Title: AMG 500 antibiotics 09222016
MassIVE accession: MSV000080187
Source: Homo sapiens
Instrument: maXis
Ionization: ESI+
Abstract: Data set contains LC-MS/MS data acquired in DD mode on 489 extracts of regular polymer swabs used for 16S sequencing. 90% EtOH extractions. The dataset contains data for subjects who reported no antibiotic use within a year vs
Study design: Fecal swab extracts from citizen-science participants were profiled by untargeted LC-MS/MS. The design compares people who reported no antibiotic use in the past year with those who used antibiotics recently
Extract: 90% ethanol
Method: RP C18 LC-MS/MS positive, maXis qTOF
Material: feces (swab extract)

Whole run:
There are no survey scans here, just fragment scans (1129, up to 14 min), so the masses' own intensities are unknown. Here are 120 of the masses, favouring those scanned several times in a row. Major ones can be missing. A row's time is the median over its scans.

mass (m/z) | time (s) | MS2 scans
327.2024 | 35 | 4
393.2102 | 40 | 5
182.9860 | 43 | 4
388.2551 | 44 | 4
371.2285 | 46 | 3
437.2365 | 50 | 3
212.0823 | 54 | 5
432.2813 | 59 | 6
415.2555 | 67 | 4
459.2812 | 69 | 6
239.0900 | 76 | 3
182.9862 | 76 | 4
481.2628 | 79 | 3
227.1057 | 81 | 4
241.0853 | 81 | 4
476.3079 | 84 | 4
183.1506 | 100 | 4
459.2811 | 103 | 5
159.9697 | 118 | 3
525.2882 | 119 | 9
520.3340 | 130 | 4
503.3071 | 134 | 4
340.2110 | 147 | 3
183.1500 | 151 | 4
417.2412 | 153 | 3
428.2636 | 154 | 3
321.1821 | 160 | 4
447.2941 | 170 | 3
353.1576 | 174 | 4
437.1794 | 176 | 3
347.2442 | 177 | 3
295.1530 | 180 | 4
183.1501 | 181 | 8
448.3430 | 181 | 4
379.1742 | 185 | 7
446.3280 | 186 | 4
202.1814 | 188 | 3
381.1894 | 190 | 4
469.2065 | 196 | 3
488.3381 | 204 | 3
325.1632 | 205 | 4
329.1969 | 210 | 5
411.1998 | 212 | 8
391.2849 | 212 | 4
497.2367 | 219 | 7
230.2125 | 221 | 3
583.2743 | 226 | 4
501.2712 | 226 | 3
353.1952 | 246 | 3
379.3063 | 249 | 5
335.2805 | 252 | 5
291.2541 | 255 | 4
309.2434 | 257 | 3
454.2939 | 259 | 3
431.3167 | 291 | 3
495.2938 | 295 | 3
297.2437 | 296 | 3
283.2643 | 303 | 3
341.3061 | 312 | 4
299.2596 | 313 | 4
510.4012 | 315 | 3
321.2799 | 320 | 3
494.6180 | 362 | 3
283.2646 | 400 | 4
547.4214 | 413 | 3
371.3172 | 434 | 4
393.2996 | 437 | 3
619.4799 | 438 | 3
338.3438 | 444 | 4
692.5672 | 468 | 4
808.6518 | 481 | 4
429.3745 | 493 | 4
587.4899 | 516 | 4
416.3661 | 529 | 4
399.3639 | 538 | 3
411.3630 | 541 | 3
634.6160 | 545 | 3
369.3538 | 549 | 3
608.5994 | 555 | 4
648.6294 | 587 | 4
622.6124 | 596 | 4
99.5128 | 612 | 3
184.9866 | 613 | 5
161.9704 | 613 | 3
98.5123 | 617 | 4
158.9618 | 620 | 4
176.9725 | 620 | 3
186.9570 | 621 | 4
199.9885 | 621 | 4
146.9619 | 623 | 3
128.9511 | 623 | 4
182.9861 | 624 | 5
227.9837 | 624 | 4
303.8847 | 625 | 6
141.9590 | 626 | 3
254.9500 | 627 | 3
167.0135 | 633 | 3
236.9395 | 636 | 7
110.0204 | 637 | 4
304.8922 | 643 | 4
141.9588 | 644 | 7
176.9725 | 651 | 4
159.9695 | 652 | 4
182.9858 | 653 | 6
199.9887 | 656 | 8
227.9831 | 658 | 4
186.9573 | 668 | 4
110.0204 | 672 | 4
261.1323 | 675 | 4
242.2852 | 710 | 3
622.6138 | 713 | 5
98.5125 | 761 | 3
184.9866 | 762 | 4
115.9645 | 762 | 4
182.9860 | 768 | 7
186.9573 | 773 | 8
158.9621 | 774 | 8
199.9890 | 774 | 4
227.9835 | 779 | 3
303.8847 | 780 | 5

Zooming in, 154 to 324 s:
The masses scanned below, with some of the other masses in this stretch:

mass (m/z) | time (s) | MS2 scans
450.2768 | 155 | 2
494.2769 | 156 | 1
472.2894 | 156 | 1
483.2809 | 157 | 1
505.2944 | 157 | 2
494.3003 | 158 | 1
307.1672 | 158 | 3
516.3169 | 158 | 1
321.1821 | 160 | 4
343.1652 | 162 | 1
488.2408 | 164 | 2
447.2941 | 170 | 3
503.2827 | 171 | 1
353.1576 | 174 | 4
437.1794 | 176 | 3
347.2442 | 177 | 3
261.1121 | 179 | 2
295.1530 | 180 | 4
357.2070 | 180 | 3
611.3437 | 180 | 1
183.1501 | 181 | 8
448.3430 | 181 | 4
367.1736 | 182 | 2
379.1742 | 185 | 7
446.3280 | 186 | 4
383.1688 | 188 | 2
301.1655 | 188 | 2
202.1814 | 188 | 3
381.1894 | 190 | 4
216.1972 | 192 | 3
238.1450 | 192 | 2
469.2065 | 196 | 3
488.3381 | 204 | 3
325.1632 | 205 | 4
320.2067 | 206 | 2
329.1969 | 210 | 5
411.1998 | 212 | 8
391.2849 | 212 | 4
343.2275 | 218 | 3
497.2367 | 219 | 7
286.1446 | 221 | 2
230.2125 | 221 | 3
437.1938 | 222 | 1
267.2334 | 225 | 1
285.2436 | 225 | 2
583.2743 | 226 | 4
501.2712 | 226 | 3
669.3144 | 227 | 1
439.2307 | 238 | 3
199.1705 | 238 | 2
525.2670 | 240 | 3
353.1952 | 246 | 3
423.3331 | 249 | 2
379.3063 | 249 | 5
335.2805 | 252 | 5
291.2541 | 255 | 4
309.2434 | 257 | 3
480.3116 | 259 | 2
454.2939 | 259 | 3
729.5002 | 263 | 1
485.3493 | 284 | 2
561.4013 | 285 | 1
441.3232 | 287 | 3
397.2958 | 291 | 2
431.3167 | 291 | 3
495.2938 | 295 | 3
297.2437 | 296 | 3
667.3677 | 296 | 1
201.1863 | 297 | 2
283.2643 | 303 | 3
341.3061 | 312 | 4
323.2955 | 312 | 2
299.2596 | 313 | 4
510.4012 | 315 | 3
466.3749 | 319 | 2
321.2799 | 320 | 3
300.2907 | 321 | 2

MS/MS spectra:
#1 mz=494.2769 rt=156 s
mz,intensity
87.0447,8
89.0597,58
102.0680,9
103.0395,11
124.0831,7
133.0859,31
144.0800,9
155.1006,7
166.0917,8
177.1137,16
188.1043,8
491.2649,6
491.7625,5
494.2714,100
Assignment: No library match. No confident formula. Fragments with one fitting formula: 103.0395 C4H7O3+, 89.0597 C4H9O2+, 87.0447 C4H7O2+.

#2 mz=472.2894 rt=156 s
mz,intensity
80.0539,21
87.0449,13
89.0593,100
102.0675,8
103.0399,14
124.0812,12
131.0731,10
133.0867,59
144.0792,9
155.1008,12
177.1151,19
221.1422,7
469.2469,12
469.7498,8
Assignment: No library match. No confident formula. Fragments with one fitting formula: 133.0867 C6H13O3+, 103.0399 C4H7O3+, 89.0593 C4H9O2+, 87.0449 C4H7O2+.

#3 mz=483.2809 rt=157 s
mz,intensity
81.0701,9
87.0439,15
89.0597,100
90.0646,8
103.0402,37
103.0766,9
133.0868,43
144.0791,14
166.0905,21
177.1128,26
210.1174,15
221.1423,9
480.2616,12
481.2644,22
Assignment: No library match. No confident formula. Fragments with one fitting formula: 133.0868 C6H13O3+, 103.0766 C5H11O2+, 103.0402 C4H7O3+, 89.0597 C4H9O2+, 87.0439 C4H7O2+, 81.0701 C6H9+.

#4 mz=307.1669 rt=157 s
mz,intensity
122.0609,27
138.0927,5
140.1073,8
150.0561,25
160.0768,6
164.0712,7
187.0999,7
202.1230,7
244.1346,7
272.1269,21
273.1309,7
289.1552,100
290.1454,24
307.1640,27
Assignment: Likely formula C16H22N2O4 ([M+H]+, ion C16H23N2O4+).
Peak assignments: 122.0609 = C7H8NO+ | 138.0927 = C8H12NO+ | 140.1073 = C8H14NO+ | 150.0561 = C8H8NO2+ | 160.0768 = C10H10NO+ | 164.0712 = C9H10NO2+ | 202.1230 = C13H16NO+ | 244.1346 = C15H18NO2+ | 289.1552 = C16H21N2O3+ | 307.1640 = precursor

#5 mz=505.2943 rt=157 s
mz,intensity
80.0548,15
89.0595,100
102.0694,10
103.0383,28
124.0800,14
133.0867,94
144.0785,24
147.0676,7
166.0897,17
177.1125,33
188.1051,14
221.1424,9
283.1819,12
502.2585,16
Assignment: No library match. No confident formula. Fragments with one fitting formula: 133.0867 C6H13O3+, 103.0383 C4H7O3+, 89.0595 C4H9O2+.

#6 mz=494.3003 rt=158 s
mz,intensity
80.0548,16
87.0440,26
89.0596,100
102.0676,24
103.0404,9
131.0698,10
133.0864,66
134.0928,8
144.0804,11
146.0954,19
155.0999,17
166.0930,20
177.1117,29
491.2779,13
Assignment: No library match. No confident formula. Fragments with one fitting formula: 144.0804 C10H10N+, 89.0596 C4H9O2+, 87.0440 C4H7O2+.

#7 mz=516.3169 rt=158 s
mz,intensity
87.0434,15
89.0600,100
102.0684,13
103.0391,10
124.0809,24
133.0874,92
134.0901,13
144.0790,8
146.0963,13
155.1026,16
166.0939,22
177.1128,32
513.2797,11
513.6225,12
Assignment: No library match. No confident formula. Fragments with one fitting formula: 146.0963 C10H12N+, 103.0391 C4H7O3+, 89.0600 C4H9O2+, 87.0434 C4H7O2+.

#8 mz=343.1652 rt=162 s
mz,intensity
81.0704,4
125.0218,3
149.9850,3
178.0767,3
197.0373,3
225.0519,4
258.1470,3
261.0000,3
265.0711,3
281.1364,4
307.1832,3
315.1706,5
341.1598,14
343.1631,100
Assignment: Best ion formula, uncertain: C17H24N2NaO4+. This ion alone may not settle the call.

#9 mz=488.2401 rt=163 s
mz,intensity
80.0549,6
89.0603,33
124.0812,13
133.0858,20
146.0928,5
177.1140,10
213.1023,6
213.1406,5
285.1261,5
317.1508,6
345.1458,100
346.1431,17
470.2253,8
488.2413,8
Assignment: Composition C25H34N3O7+; not identified further. This scan alone may not settle the call.
Peak assignments: 146.0928 = C5H12N3O2+ | 213.1023 = C13H13N2O+ | 317.1508 = C17H21N2O4+ | 345.1458 = C18H21N2O5+ | 346.1431 = C22H20NO3+ | 488.2413 = precursor

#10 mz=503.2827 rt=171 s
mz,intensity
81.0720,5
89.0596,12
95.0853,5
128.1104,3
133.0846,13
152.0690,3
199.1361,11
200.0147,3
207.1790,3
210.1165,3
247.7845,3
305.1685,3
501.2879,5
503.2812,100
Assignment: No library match. No confident formula. Fragments with one fitting formula: 95.0853 C7H11+, 89.0596 C4H9O2+.

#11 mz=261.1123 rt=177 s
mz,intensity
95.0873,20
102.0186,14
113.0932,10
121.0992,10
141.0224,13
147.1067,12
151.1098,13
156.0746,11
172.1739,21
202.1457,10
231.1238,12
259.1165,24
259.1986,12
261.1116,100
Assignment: Best ion formula, uncertain: C15H17O4+. This scan alone may not settle the call.

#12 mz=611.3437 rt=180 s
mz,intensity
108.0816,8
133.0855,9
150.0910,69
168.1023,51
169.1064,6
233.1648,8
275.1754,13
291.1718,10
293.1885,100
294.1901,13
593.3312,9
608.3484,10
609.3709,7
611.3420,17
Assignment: Likely formula C33H46N4O7 ([M+H]+, ion C33H47N4O7+). This scan alone may not settle the call.
Peak assignments: 108.0816 = C7H10N+ | 150.0910 = C9H12NO+ | 168.1023 = C9H14NO2+ | 233.1648 = C14H21N2O+ | 275.1754 = C16H23N2O2+ | 291.1718 = C16H23N2O3+ | 593.3312 = C33H45N4O6+ | 611.3420 = precursor

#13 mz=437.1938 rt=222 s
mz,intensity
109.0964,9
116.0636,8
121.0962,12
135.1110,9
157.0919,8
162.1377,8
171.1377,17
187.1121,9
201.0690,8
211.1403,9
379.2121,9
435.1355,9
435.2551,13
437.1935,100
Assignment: Best ion formula, uncertain: C24H30NaO6+. This ion alone may not settle the call.

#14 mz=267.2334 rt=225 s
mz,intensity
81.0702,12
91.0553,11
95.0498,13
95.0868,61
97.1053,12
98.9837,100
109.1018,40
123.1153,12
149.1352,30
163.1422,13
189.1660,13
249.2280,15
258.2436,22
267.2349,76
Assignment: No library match. No confident formula. Fragments with one fitting formula: 109.1018 C8H13+, 95.0498 C6H7O+, 81.0702 C6H9+.

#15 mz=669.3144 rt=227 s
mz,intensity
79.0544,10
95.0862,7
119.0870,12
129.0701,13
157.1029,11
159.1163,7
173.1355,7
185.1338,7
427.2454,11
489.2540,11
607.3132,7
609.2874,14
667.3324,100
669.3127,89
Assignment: Best ion formula, uncertain: C31H50NaO14+. This scan alone may not settle the call.

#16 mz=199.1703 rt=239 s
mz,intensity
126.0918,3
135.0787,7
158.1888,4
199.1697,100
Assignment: Composition C12H23O2+; not identified further. This scan alone may not settle the call.

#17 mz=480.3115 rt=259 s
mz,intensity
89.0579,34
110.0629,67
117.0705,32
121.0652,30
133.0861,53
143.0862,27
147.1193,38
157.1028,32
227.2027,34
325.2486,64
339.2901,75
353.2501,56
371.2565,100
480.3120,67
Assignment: Tentatively the lipid LPE 18:1 (C23H46NO7P, [M+H]+). This scan alone may not settle the call.
Peak assignments: 117.0705 = C9H9+ | 121.0652 = C8H9O+ | 133.0861 = C6H13O3+ | 143.0862 = C11H11+ | 339.2901 = C21H39O3+ | 371.2565 = C17H40O6P+ | 480.3120 = precursor

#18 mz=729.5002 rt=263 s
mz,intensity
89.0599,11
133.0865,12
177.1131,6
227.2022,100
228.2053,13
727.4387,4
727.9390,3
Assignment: [M+H]+ of C36H72O14; probably CCCCCCCCCCCC(=O)OCCOCCOCCOCCOCCOCCOCCOCCOCCOCCOCCOCCO or a near isomer. Likely class: Fatty Acyls.
Peak assignments: 89.0599 = C4H9O2+ | 133.0865 = C6H13O3+ | 177.1131 = C8H17O4+ | 227.2022 = C14H27O2+

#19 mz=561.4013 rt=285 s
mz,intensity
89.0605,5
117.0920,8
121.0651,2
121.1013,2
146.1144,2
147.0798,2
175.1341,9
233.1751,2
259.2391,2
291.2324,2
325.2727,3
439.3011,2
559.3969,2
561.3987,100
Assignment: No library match. No confident formula. Fragments with one fitting formula: 121.1013 C9H13+, 117.0920 C6H13O2+, 89.0605 C4H9O2+.

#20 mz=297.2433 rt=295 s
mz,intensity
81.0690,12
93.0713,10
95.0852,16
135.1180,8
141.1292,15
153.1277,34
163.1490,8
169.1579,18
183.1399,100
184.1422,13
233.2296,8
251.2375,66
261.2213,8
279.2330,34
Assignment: Likely formula C18H32O3 ([M+H]+, ion C18H33O3+).
Peak assignments: 81.0690 = C6H9+ | 95.0852 = C7H11+ | 135.1180 = C10H15+ | 153.1277 = C10H17O+ | 163.1490 = C12H19+ | 251.2375 = C17H31O+ | 261.2213 = C18H29O+ | 279.2330 = C18H31O2+

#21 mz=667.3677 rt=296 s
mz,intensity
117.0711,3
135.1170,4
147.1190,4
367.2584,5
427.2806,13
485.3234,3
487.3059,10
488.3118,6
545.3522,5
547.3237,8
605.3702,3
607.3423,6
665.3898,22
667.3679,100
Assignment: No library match. No confident formula. Precursor loses C6H12O6 to 487.3059. Fragments with one fitting formula: 135.1170 C10H15+, 117.0711 C9H9+.

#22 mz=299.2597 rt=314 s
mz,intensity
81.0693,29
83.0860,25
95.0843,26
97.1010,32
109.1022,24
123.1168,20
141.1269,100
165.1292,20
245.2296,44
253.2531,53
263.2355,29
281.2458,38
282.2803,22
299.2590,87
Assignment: Likely formula C18H34O3 ([M+H]+, ion C18H35O3+).
Possible structures for C18H34O3 [M+H]+ (probability): 26% 10-Oxooctadecanoic acid, CCCCCCCCC(=O)CCCCCCCCC(=O)O | 5% FA 18:1+1O, CCCCCCCCC1OC1CCCCCCCC(=O)O | 69% something else
Peak assignments: 81.0693 = C6H9+ | 83.0860 = C6H11+ | 97.1010 = C7H13+ | 109.1022 = C8H13+ | 123.1168 = C9H15+ | 141.1269 = C9H17O+ | 253.2531 = C17H33O+ | 299.2590 = precursor

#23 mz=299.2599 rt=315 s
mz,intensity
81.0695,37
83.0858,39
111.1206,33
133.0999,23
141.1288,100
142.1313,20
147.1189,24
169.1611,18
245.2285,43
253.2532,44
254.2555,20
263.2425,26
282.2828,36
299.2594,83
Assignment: Best ion formula, uncertain: C18H35O3+. This scan alone may not settle the call.

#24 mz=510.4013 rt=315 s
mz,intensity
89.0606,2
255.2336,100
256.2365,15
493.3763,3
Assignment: [M+NH4]+ of C26H52O8; a weak lead is CCCCCCCCCCCCCC(=O)OCCOCCOCCOCCOCCOCCO or something close to it. Likely class: Fatty Acyls.
Peak assignments: 255.2336 = C16H31O2+

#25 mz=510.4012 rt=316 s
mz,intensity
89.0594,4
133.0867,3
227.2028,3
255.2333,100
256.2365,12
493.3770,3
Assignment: [M+NH4]+ of C26H52O8; a weak lead is CCCCCCCCCCCCCC(=O)OCCOCCOCCOCCOCCOCCO or something close to it. Likely class: Fatty Acyls.
Peak assignments: 255.2333 = C16H31O2+

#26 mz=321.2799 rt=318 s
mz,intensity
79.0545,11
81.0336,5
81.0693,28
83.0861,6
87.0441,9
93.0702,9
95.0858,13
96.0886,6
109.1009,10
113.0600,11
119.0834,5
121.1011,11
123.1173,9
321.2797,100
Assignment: Tentatively the lipid FA 21:3 (C21H36O2, [M+H]+).
Peak assignments: 79.0545 = C6H7+ | 81.0336 = C5H5O+ | 81.0693 = C6H9+ | 83.0861 = C6H11+ | 87.0441 = C4H7O2+ | 93.0702 = C7H9+ | 95.0858 = C7H11+ | 109.1009 = C8H13+ | 113.0600 = C6H9O2+ | 121.1011 = C9H13+ | 123.1173 = C9H15+ | 321.2797 = precursor

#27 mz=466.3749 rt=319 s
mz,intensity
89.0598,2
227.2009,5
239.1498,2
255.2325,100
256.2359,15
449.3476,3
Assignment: [M+NH4]+ of C24H48O7; a weak lead is CCCCCCCCCCCCCC(=O)OCCOCCOCCOCCOCCO or something close to it. Likely class: Fatty Acyls.
Peak assignments: 227.2009 = C14H27O2+ | 255.2325 = C16H31O2+

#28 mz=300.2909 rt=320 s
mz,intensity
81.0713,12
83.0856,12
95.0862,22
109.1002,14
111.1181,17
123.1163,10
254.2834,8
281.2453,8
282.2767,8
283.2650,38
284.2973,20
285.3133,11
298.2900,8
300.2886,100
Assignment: Composition C18H38NO2+; not identified further.

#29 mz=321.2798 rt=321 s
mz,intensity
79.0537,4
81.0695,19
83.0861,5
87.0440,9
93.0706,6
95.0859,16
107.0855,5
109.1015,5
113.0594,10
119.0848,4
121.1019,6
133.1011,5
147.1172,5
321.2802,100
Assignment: Composition C21H37O2+; not identified further.
Peak assignments: 79.0537 = C6H7+ | 81.0695 = C6H9+ | 83.0861 = C6H11+ | 87.0440 = C4H7O2+ | 93.0706 = C7H9+ | 95.0859 = C7H11+ | 107.0855 = C8H11+ | 109.1015 = C8H13+ | 113.0594 = C6H9O2+ | 119.0848 = C9H11+ | 121.1019 = C9H13+ | 133.1011 = C10H13+ | 147.1172 = C11H15+ | 321.2802 = precursor

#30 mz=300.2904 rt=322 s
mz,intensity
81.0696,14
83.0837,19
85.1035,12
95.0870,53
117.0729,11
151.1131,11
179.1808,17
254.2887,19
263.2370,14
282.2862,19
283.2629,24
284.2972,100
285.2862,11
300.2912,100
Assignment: Composition C18H38NO2+; not identified further.

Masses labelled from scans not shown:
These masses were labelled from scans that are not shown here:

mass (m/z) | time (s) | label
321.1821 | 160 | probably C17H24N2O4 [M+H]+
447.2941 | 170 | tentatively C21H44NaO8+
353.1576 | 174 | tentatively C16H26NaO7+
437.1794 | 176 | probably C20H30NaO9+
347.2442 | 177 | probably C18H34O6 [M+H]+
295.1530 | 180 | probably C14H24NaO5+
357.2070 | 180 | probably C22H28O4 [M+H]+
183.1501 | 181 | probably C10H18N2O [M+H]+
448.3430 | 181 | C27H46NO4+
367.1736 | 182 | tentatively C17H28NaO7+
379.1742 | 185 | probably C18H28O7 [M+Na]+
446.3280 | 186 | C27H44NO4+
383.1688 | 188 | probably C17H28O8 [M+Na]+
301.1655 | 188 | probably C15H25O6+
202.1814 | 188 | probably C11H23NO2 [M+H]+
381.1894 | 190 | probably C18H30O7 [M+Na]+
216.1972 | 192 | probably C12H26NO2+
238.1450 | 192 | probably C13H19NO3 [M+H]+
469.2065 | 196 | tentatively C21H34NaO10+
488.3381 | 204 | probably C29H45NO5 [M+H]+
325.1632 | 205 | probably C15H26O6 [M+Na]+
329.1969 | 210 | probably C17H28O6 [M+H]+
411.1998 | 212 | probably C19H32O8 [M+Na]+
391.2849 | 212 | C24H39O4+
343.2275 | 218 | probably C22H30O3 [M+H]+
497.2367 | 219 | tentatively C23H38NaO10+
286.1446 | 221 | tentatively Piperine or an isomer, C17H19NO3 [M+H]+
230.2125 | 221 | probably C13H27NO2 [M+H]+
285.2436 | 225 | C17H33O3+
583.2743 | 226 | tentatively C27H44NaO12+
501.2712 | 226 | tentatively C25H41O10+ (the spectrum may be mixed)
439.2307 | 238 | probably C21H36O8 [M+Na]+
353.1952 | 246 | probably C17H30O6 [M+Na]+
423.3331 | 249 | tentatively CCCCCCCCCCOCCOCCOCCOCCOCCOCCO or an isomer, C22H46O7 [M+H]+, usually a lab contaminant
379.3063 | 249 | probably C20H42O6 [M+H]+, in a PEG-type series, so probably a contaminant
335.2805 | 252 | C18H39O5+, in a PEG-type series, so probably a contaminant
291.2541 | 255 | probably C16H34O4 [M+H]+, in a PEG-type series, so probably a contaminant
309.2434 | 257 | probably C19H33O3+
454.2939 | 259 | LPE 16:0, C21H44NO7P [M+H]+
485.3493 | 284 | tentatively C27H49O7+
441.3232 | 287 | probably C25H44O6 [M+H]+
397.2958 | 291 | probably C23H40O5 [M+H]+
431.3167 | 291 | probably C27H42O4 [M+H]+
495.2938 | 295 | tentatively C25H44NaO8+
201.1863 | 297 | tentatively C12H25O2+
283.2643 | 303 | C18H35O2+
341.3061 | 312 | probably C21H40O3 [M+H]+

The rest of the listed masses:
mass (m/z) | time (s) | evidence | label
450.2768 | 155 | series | likely an ethoxylated polymer, one of a series with steps of C2H4O
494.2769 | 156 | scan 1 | unknown
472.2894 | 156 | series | likely an ethoxylated polymer, one of a series with steps of C2H4O
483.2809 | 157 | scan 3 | unknown
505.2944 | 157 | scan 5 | unknown
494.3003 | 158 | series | likely an ethoxylated polymer, one of a series with steps of C2H4O
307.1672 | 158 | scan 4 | probably C16H22N2O4 [M+H]+
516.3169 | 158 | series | likely an ethoxylated polymer, one of a series with steps of C2H4O
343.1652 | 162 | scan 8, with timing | probably [M+Na]+ of the molecule that gives 321.1821 (C17H24N2O4)
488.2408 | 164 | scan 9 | probably C25H34N3O7+
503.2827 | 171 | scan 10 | unknown
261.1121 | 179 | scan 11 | tentatively C15H17O4+
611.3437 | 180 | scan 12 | probably C33H46N4O7 [M+H]+
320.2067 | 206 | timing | probably [M+NH4]+ of the molecule that gives 325.1632 (C15H26O6)
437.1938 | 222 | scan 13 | tentatively C24H30NaO6+
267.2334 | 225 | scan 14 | unknown
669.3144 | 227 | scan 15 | tentatively C31H50NaO14+
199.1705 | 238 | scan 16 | probably C12H23O2+
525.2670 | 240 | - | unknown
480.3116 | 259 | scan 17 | tentatively LPE 18:1, C23H46NO7P [M+H]+
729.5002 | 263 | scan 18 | likely CCCCCCCCCCCC(=O)OCCOCCOCCOCCOCCOCCOCCOCCOCCOCCOCCOCCO or an isomer, C36H72O14 [M+H]+, usually a lab contaminant
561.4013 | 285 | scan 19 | unknown
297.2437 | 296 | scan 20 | probably C18H32O3 [M+H]+
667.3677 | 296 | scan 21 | unknown
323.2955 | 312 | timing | probably [M+H-H2O]+ of the molecule that gives 341.3061 (C21H40O3)
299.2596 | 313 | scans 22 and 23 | probably C18H34O3 [M+H]+
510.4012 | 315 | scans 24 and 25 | tentatively CCCCCCCCCCCCCC(=O)OCCOCCOCCOCCOCCOCCO or an isomer, C26H52O8 [M+NH4]+, usually a lab contaminant
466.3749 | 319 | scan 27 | tentatively CCCCCCCCCCCCCC(=O)OCCOCCOCCOCCOCCO or an isomer, C24H48O7 [M+NH4]+, usually a lab contaminant
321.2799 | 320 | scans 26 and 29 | tentatively FA 21:3, C21H36O2 [M+H]+
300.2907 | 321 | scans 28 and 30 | probably C18H38NO2+

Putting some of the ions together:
- At 160 s, 2 masses probably come from one molecule, C17H24N2O4: 321.1821 [M+H]+ and 343.1652 [M+Na]+.
- At 205 s, 2 masses probably come from one molecule, C15H26O6: 325.1632 [M+Na]+ and 320.2067 [M+NH4]+.
- At 312 s, 2 masses probably come from one molecule, C21H40O3: 341.3061 [M+H]+ and 323.2955 [M+H-H2O]+.